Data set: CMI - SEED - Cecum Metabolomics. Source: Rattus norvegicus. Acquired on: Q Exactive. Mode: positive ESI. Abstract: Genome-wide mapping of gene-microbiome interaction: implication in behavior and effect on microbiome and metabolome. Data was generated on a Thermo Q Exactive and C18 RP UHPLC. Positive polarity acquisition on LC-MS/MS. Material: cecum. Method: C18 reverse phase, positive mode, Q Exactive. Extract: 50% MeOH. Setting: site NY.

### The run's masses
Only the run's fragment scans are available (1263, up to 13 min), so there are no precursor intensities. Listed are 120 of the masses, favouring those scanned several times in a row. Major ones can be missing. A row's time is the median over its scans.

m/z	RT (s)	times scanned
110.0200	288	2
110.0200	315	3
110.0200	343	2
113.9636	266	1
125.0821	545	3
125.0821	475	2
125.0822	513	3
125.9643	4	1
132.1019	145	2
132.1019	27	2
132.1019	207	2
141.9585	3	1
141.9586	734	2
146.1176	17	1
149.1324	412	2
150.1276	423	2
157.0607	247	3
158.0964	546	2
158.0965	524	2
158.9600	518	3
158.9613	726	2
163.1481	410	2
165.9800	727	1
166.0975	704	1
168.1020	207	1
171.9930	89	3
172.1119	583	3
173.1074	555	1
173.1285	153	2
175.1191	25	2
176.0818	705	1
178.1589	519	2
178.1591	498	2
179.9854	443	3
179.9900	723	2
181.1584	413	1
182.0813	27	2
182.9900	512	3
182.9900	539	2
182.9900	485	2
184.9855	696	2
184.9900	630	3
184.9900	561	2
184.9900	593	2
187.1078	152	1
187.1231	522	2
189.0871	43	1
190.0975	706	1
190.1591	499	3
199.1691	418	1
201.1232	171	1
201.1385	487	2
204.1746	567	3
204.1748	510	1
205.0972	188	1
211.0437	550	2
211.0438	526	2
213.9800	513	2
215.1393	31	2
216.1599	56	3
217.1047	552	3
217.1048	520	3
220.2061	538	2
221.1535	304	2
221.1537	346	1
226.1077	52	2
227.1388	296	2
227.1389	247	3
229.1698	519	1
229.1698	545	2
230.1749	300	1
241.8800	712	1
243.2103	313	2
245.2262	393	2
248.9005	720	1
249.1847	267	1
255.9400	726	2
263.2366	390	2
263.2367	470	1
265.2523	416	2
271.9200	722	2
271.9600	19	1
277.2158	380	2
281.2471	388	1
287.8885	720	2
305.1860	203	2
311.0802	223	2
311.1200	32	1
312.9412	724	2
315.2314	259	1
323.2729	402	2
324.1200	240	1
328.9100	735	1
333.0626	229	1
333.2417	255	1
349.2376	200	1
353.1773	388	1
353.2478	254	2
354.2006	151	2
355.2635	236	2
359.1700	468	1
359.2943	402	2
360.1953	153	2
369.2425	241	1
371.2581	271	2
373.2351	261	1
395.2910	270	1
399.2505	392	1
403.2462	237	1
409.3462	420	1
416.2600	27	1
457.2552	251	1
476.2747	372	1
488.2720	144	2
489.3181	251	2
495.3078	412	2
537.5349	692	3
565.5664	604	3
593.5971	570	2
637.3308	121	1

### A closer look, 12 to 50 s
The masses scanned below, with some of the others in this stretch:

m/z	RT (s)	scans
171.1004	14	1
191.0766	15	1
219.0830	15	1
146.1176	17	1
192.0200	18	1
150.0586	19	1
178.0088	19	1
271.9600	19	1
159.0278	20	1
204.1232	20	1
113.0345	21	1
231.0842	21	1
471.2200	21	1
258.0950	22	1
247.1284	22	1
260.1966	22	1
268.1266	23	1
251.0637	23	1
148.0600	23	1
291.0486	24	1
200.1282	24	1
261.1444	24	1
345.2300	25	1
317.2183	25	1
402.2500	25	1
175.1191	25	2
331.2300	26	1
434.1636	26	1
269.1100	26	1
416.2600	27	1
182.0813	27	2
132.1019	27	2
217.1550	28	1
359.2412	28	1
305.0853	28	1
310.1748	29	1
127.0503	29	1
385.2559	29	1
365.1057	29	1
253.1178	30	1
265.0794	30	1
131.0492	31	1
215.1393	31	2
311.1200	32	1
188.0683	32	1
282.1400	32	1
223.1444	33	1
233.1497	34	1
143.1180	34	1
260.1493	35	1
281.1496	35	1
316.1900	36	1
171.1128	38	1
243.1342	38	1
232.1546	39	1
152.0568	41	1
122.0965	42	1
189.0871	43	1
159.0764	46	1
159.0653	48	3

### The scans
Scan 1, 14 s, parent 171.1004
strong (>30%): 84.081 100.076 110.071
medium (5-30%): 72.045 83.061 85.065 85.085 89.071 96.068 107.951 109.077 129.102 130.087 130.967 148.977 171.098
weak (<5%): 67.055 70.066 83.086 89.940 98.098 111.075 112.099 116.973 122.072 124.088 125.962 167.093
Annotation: Precursor loses C2H5NO2 to 96.068. Low-mass fragments fit 130.087 C6H12NO2+, 129.102 C6H13N2O+, 110.071 C5H8N3+, 109.077 C6H9N2+, 100.076 C5H10NO+, 85.065 C5H9O+.

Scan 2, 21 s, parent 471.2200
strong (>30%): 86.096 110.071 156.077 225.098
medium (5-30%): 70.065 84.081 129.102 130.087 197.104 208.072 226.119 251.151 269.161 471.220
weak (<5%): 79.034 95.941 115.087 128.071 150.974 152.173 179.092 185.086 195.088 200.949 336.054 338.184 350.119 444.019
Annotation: Ion C19H31N6O8+, likely [M+H]+ of C19H30N6O8; structure open. Estimated probability 0.87.
Chance of each structure for C19H30N6O8 [M+H]+: CC(C)CC(NC(=O)C(CC(=O)O)NC(=O)C(N)CO)C(=O)NC(Cc1cnc[nH]1)C(=O)O (in silico): 0.05; CCC(C)C(NC(=O)C(CC(=O)O)NC(=O)C(N)CO)C(=O)NC(Cc1cnc[nH]1)C(=O)O (in silico): 0.05; something else: 0.90
Fragment ions: m/z 70.065 C4H8N+; m/z 84.081 C5H10N+; m/z 86.096 C5H12N+; m/z 110.071 C5H8N3+; m/z 115.087 C5H11N2O+; m/z 128.071 C6H10NO2+; m/z 129.102 C6H13N2O+; m/z 130.087 C6H12NO2+; m/z 156.077 C6H10N3O2+; m/z 195.088 C8H11N4O2+; m/z 197.104 C8H13N4O2+; m/z 208.072 C9H10N3O3+; m/z 225.098 C9H13N4O3+; m/z 226.119 C10H16N3O3+; m/z 251.151 C12H19N4O2+; m/z 269.161 C12H21N4O3+; m/z 471.220 C19H31N6O8+ (precursor)

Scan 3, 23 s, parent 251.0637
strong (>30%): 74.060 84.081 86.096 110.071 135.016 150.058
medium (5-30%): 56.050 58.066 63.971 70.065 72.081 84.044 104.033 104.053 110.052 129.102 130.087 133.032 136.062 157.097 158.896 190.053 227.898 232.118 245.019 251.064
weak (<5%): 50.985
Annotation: Low-mass fragments fit 136.062 C5H6N5+, 84.081 C5H10N+, 84.044 C4H6NO+, 74.060 C3H8NO+, 72.081 C4H10N+, 70.065 C4H8N+, 58.066 C3H8N+, 56.050 C3H6N+.

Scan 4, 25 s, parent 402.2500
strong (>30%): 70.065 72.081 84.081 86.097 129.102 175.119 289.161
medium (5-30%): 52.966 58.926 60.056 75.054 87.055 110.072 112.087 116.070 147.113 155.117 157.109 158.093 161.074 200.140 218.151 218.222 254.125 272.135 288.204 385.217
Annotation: Low-mass fragments fit 158.093 C6H12N3O2+, 129.102 C6H13N2O+, 116.070 C5H10NO2+, 87.055 C3H7N2O+, 86.097 C5H12N+, 84.081 C5H10N+, 72.081 C4H10N+, 70.065 C4H8N+.

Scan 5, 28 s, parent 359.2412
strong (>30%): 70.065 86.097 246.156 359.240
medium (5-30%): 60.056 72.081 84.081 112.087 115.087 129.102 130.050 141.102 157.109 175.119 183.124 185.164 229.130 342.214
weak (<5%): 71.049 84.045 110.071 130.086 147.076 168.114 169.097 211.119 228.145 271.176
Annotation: [M+H]+ of C15H30N6O4; a weak lead is Arg-Ala-Ile, CCC(C)C(NC(=O)C(C)NC(=O)C(N)CCCN=C(N)N)C(=O)O or something close to it. Estimated probability 0.52.
Chance of each structure for C15H30N6O4 [M+H]+: Arg-Ala-Ile, CCC(C)C(NC(=O)C(C)NC(=O)C(N)CCCN=C(N)N)C(=O)O: 0.27; Arg-Ala-Leu, CC(C)CC(NC(=O)C(C)NC(=O)C(N)CCCN=C(N)N)C(=O)O: 0.04; something else: 0.69
Fragment ions: m/z 70.065 C4H8N+; m/z 71.049 C4H7O+; m/z 72.081 C4H10N+; m/z 84.045 C4H6NO+; m/z 84.081 C5H10N+; m/z 86.097 C5H12N+; m/z 110.071 C5H8N3+; m/z 112.087 C5H10N3+; m/z 115.087 C5H11N2O+; m/z 129.102 C6H13N2O+; m/z 130.050 C5H8NO3+; m/z 130.086 C6H12NO2+; m/z 141.102 C7H13N2O+; m/z 147.076 C5H11N2O3+; m/z 157.109 C6H13N4O+; m/z 168.114 C8H14N3O+; m/z 169.097 C8H13N2O2+; m/z 175.119 C6H15N4O2+; m/z 183.124 C8H15N4O+; m/z 185.164 C10H21N2O+; m/z 211.119 C9H15N4O2+; m/z 228.145 C9H18N5O2+; m/z 229.130 C9H17N4O3+; m/z 246.156 C9H20N5O3+; m/z 271.176 C12H23N4O3+ (C3H8N2O lost); m/z 342.214 C15H28N5O4+ (NH3 lost); m/z 359.240 C15H31N6O4+ (precursor)

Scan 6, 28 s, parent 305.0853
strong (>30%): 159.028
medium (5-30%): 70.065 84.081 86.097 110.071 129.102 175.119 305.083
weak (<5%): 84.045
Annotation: Tentative composition C11H14N4NaO5+. This spectrum alone may not be enough to confirm it. Estimated probability 0.63.
Fragment ions: m/z 70.065 C4H8N+; m/z 84.081 C5H10N+; m/z 86.097 C5H12N+; m/z 110.071 C5H8N3+; m/z 159.028 C5H4N4NaO+; m/z 305.083 C11H14N4NaO5+ (precursor)

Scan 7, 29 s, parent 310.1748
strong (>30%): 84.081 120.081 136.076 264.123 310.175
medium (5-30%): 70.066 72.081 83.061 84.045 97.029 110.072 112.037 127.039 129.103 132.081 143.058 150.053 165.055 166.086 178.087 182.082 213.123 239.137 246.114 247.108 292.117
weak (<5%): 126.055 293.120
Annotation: [M+H]+ of C15H23N3O4; a weak lead is Pro-Pro-Pro, O=C(O)C1CCCN1C(=O)C1CCCN1C(=O)C1CCCN1 or something close to it. This scan alone may not settle the call. Estimated probability 0.52.
Fragment ions: m/z 70.066 C4H8N+; m/z 72.081 C4H10N+; m/z 83.061 C4H7N2+; m/z 84.045 C4H6NO+; m/z 84.081 C5H10N+; m/z 97.029 C5H5O2+; m/z 110.072 C5H8N3+; m/z 120.081 C8H10N+; m/z 126.055 C6H8NO2+; m/z 127.039 C6H7O3+; m/z 129.103 C6H13N2O+; m/z 132.081 C9H10N+; m/z 136.076 C8H10NO+; m/z 165.055 C9H9O3+; m/z 166.086 C9H12NO2+; m/z 178.087 C10H12NO2+; m/z 213.123 C10H17N2O3+ (C5H7NO lost); m/z 247.108 C13H15N2O3+; m/z 264.123 C14H18NO4+ (CH6N2 lost); m/z 310.175 C15H24N3O4+ (precursor)

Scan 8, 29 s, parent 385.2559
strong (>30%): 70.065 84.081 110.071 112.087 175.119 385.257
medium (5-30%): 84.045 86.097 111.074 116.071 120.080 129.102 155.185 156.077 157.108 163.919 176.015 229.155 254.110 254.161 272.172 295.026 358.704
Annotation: Ion C17H33N6O4+, likely [M+H]+ of C17H32N6O4; structure open. Estimated probability 0.98.
Chance of each structure for C17H32N6O4 [M+H]+: Arg-Pro-Ile, CCC(C)C(NC(=O)C1CCCN1C(=O)C(N)CCCN=C(N)N)C(=O)O: 0.09; Arg-Pro-Leu, CC(C)CC(NC(=O)C1CCCN1C(=O)C(N)CCCN=C(N)N)C(=O)O: 0.05; something else: 0.86
Fragment ions: m/z 70.065 C4H8N+; m/z 84.045 C4H6NO+; m/z 84.081 C5H10N+; m/z 86.097 C5H12N+; m/z 110.071 C5H8N3+; m/z 112.087 C5H10N3+; m/z 116.071 C5H10NO2+; m/z 120.080 C8H10N+; m/z 129.102 C6H13N2O+; m/z 156.077 C6H10N3O2+; m/z 157.108 C6H13N4O+; m/z 175.119 C6H15N4O2+; m/z 229.155 C11H21N2O3+; m/z 254.161 C11H20N5O2+; m/z 272.172 C11H22N5O3+; m/z 385.257 C17H33N6O4+ (precursor)

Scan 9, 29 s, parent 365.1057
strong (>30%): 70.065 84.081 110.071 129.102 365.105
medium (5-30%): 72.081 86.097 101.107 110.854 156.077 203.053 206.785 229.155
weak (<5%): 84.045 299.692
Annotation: Precursor loses C6H10O5 to 203.053. Low-mass fragments fit 129.102 C6H13N2O+, 110.071 C5H8N3+, 101.107 C5H13N2+, 86.097 C5H12N+, 84.081 C5H10N+, 84.045 C4H6NO+, 72.081 C4H10N+, 70.065 C4H8N+.

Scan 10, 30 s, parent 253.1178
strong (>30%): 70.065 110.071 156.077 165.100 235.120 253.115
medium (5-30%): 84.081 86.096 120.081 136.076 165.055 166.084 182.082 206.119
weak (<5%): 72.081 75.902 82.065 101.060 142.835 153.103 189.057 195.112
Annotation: Low-mass fragments fit 153.103 C8H13N2O+, 136.076 C8H10NO+, 120.081 C8H10N+, 110.071 C5H8N3+, 101.060 C5H9O2+, 86.096 C5H12N+, 84.081 C5H10N+, 82.065 C5H8N+, 72.081 C4H10N+, 70.065 C4H8N+.

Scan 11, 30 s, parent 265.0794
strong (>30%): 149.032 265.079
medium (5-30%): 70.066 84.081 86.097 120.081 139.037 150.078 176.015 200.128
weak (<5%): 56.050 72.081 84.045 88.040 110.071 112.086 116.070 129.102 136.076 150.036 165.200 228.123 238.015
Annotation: Tentatively Thymidine, Cc1cn(C2CC(O)C(CO)O2)c(=O)[nH]c1=O (C10H14N2O5, [M+Na]+). Estimated probability 0.62.
Chance of each structure for C10H14N2O5 [M+Na]+: Thymidine, Cc1cn(C2CC(O)C(CO)O2)c(=O)[nH]c1=O: 0.62; Cc1cn(C2OCC(O)C2CO)c(=O)nc1O: 0.03; something else: 0.35
Fragment ions: m/z 70.066 C4H8N+; m/z 84.081 C5H10N+; m/z 86.097 C5H12N+; m/z 120.081 C8H10N+; m/z 129.102 C6H13N2O+; m/z 139.037 C5H8NaO3+; m/z 149.032 C5H6N2NaO2+; m/z 265.079 C10H14N2NaO5+ (precursor)

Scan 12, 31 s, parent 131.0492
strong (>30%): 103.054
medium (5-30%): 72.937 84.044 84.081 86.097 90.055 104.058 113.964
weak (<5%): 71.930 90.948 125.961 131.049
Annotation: Precursor loses CO to 103.054. Low-mass fragments fit 103.054 C8H7+, 84.081 C5H10N+.

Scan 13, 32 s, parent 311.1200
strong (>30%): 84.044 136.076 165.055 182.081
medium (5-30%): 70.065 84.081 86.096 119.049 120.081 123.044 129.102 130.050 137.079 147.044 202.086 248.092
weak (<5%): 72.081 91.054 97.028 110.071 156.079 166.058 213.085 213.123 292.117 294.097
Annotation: Low-mass fragments fit 136.076 C8H10NO+, 130.050 C5H8NO3+, 129.102 C6H13N2O+, 123.044 C7H7O2+, 120.081 C8H10N+, 86.096 C5H12N+, 84.081 C5H10N+, 84.044 C4H6NO+, 70.065 C4H8N+.

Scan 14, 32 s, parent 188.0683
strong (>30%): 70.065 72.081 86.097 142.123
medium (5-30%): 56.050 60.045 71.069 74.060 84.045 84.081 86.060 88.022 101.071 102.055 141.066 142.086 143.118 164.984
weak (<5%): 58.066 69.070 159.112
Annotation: Tentative composition C9H11NNaO2+. May be an in-source fragment. Estimated probability 0.73.
Fragment ions: m/z 56.050 C3H6N+; m/z 60.045 C2H6NO+; m/z 69.070 C5H9+; m/z 70.065 C4H8N+; m/z 74.060 C3H8NO+; m/z 84.045 C4H6NO+; m/z 84.081 C5H10N+; m/z 86.060 C4H8NO+; m/z 102.055 C4H8NO2+ (C5H3Na lost)

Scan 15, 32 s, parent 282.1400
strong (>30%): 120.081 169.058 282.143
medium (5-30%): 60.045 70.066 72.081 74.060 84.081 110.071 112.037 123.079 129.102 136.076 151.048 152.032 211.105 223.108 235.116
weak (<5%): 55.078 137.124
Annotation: Low-mass fragments fit 110.071 C5H8N3+, 74.060 C3H8NO+, 72.081 C4H10N+, 70.066 C4H8N+, 60.045 C2H6NO+.

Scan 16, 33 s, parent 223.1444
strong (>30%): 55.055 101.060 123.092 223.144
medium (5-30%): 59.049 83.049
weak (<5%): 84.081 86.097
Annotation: Tentative composition C12H19N2O2+. Estimated probability 0.84.
Fragment ions: m/z 55.055 C4H7+; m/z 59.049 C3H7O+; m/z 83.049 C5H7O+; m/z 101.060 C5H9O2+; m/z 123.092 C7H11N2+; m/z 223.144 C12H19N2O2+ (precursor)

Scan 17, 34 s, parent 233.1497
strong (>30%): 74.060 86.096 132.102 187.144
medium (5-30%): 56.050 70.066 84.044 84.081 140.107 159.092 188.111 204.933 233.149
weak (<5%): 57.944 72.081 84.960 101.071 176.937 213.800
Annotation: Ion C10H21N2O4+, likely [M+H]+ of C10H20N2O4; structure open. Estimated probability 0.95.
Fragment ions: m/z 56.050 C3H6N+; m/z 70.066 C4H8N+; m/z 74.060 C3H8NO+; m/z 84.044 C4H6NO+; m/z 84.081 C5H10N+; m/z 86.096 C5H12N+; m/z 101.071 C4H9N2O+; m/z 132.102 C6H14NO2+; m/z 140.107 C8H14NO+ (C2H7NO3 lost); m/z 187.144 C9H19N2O2+ (CH2O2 lost); m/z 233.149 C10H21N2O4+ (precursor)

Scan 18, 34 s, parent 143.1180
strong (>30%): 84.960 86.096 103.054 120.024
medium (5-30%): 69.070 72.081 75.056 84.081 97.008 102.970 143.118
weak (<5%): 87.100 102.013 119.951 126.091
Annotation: Tentative composition C7H15N2O+. May be an in-source fragment. Some main peaks are unassigned, so the spectrum may be mixed.

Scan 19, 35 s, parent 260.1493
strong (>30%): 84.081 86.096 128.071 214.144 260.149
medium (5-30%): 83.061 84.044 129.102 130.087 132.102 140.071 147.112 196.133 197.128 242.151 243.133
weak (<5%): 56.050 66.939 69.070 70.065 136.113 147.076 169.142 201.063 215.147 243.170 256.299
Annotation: Ion C12H22NO5+, likely [M+H]+ of C12H21NO5; structure open. Estimated probability 0.89.
Fragment ions: m/z 69.070 C5H9+; m/z 70.065 C4H8N+; m/z 84.044 C4H6NO+; m/z 84.081 C5H10N+; m/z 86.096 C5H12N+; m/z 128.071 C6H10NO2+; m/z 130.087 C6H12NO2+; m/z 132.102 C6H14NO2+; m/z 140.071 C7H10NO2+; m/z 196.133 C11H18NO2+ (CH2O2 + H2O lost); m/z 214.144 C11H20NO3+ (CH2O2 lost); m/z 260.149 C12H22NO5+ (precursor)

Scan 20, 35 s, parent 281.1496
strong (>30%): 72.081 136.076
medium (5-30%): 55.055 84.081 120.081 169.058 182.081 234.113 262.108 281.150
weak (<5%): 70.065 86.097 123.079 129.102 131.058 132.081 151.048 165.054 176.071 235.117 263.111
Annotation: [M+H]+ of C14H20N2O4; probably Val-Tyr, CC(C)C(N)C(=O)NC(Cc1ccc(O)cc1)C(=O)O or a near isomer. Estimated probability 0.71.
Fragment ions: m/z 55.055 C4H7+; m/z 70.065 C4H8N+; m/z 72.081 C4H10N+; m/z 84.081 C5H10N+; m/z 120.081 C8H10N+; m/z 136.076 C8H10NO+; m/z 165.054 C9H9O3+; m/z 182.081 C9H12NO3+ (C5H9NO lost); m/z 234.113 C13H16NO3+ (CH5NO lost); m/z 281.150 C14H21N2O4+ (precursor)

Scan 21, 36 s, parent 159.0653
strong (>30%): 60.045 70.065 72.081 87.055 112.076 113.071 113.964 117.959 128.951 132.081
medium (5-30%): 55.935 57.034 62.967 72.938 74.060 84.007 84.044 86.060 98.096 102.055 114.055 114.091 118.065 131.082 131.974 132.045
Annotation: Low-mass fragments fit 114.055 C5H8NO2+, 113.071 C5H9N2O+, 102.055 C4H8NO2+, 87.055 C3H7N2O+, 86.060 C4H8NO+, 84.044 C4H6NO+, 57.034 C3H5O+.

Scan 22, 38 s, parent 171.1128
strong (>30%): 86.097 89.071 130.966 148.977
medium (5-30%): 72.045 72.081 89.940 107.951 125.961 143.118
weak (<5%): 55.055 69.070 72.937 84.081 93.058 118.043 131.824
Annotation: Ion C8H15N2O2+, likely [M+H]+ of C8H14N2O2; structure open.

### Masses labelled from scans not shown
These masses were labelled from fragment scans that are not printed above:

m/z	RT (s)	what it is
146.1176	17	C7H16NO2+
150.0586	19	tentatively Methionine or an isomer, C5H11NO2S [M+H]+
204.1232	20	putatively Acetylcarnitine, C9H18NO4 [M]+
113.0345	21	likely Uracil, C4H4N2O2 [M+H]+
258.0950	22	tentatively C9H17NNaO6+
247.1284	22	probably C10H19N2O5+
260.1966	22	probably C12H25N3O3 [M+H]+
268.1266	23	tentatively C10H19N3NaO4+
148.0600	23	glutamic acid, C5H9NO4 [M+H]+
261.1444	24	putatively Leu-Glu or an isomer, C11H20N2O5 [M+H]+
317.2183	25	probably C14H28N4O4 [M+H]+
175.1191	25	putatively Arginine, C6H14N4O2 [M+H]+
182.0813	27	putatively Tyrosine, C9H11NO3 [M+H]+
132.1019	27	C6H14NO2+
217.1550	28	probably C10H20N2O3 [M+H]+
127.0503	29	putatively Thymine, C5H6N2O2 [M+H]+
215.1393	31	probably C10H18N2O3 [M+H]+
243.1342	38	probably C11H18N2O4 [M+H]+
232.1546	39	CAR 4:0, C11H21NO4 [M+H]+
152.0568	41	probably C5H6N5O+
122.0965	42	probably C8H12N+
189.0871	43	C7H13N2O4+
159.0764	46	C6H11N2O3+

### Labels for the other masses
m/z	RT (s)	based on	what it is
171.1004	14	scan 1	unlabelled
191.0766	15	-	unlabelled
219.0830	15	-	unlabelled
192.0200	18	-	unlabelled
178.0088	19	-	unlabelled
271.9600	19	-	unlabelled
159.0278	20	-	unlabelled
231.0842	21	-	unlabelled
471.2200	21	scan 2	probably C19H30N6O8 [M+H]+
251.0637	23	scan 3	unlabelled
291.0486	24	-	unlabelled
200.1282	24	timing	probably [M+H-NH3]+ of the molecule that gives 217.1550 (C10H20N2O3)
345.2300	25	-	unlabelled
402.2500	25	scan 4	unlabelled
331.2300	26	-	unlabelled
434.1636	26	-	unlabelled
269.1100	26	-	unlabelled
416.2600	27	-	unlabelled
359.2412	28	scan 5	tentatively Arg-Ala-Ile or an isomer, C15H30N6O4 [M+H]+
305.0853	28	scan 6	tentatively C11H14N4NaO5+
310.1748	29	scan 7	tentatively Pro-Pro-Pro or an isomer, C15H23N3O4 [M+H]+
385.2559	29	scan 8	probably C17H32N6O4 [M+H]+
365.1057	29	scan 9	unlabelled
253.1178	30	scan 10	unlabelled
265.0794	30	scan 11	tentatively Thymidine, C10H14N2O5 [M+Na]+
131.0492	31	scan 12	unlabelled
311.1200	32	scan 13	unlabelled
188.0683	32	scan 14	tentatively C9H11NNaO2+
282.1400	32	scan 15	unlabelled
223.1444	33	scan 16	tentatively C12H19N2O2+
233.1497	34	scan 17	probably C10H20N2O4 [M+H]+
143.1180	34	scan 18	tentatively C7H15N2O+ (the spectrum may be mixed)
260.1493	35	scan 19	probably C12H21NO5 [M+H]+
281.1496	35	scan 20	likely Val-Tyr or an isomer, C14H20N2O4 [M+H]+
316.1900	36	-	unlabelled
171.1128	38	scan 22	probably C8H14N2O2 [M+H]+
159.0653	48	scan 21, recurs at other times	unlabelled (perhaps background, or a peak's tail)

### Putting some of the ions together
- At 28 s, 2 masses probably come from one molecule, C10H20N2O3: 217.1550 [M+H]+ and 200.1282 [M+H-NH3]+.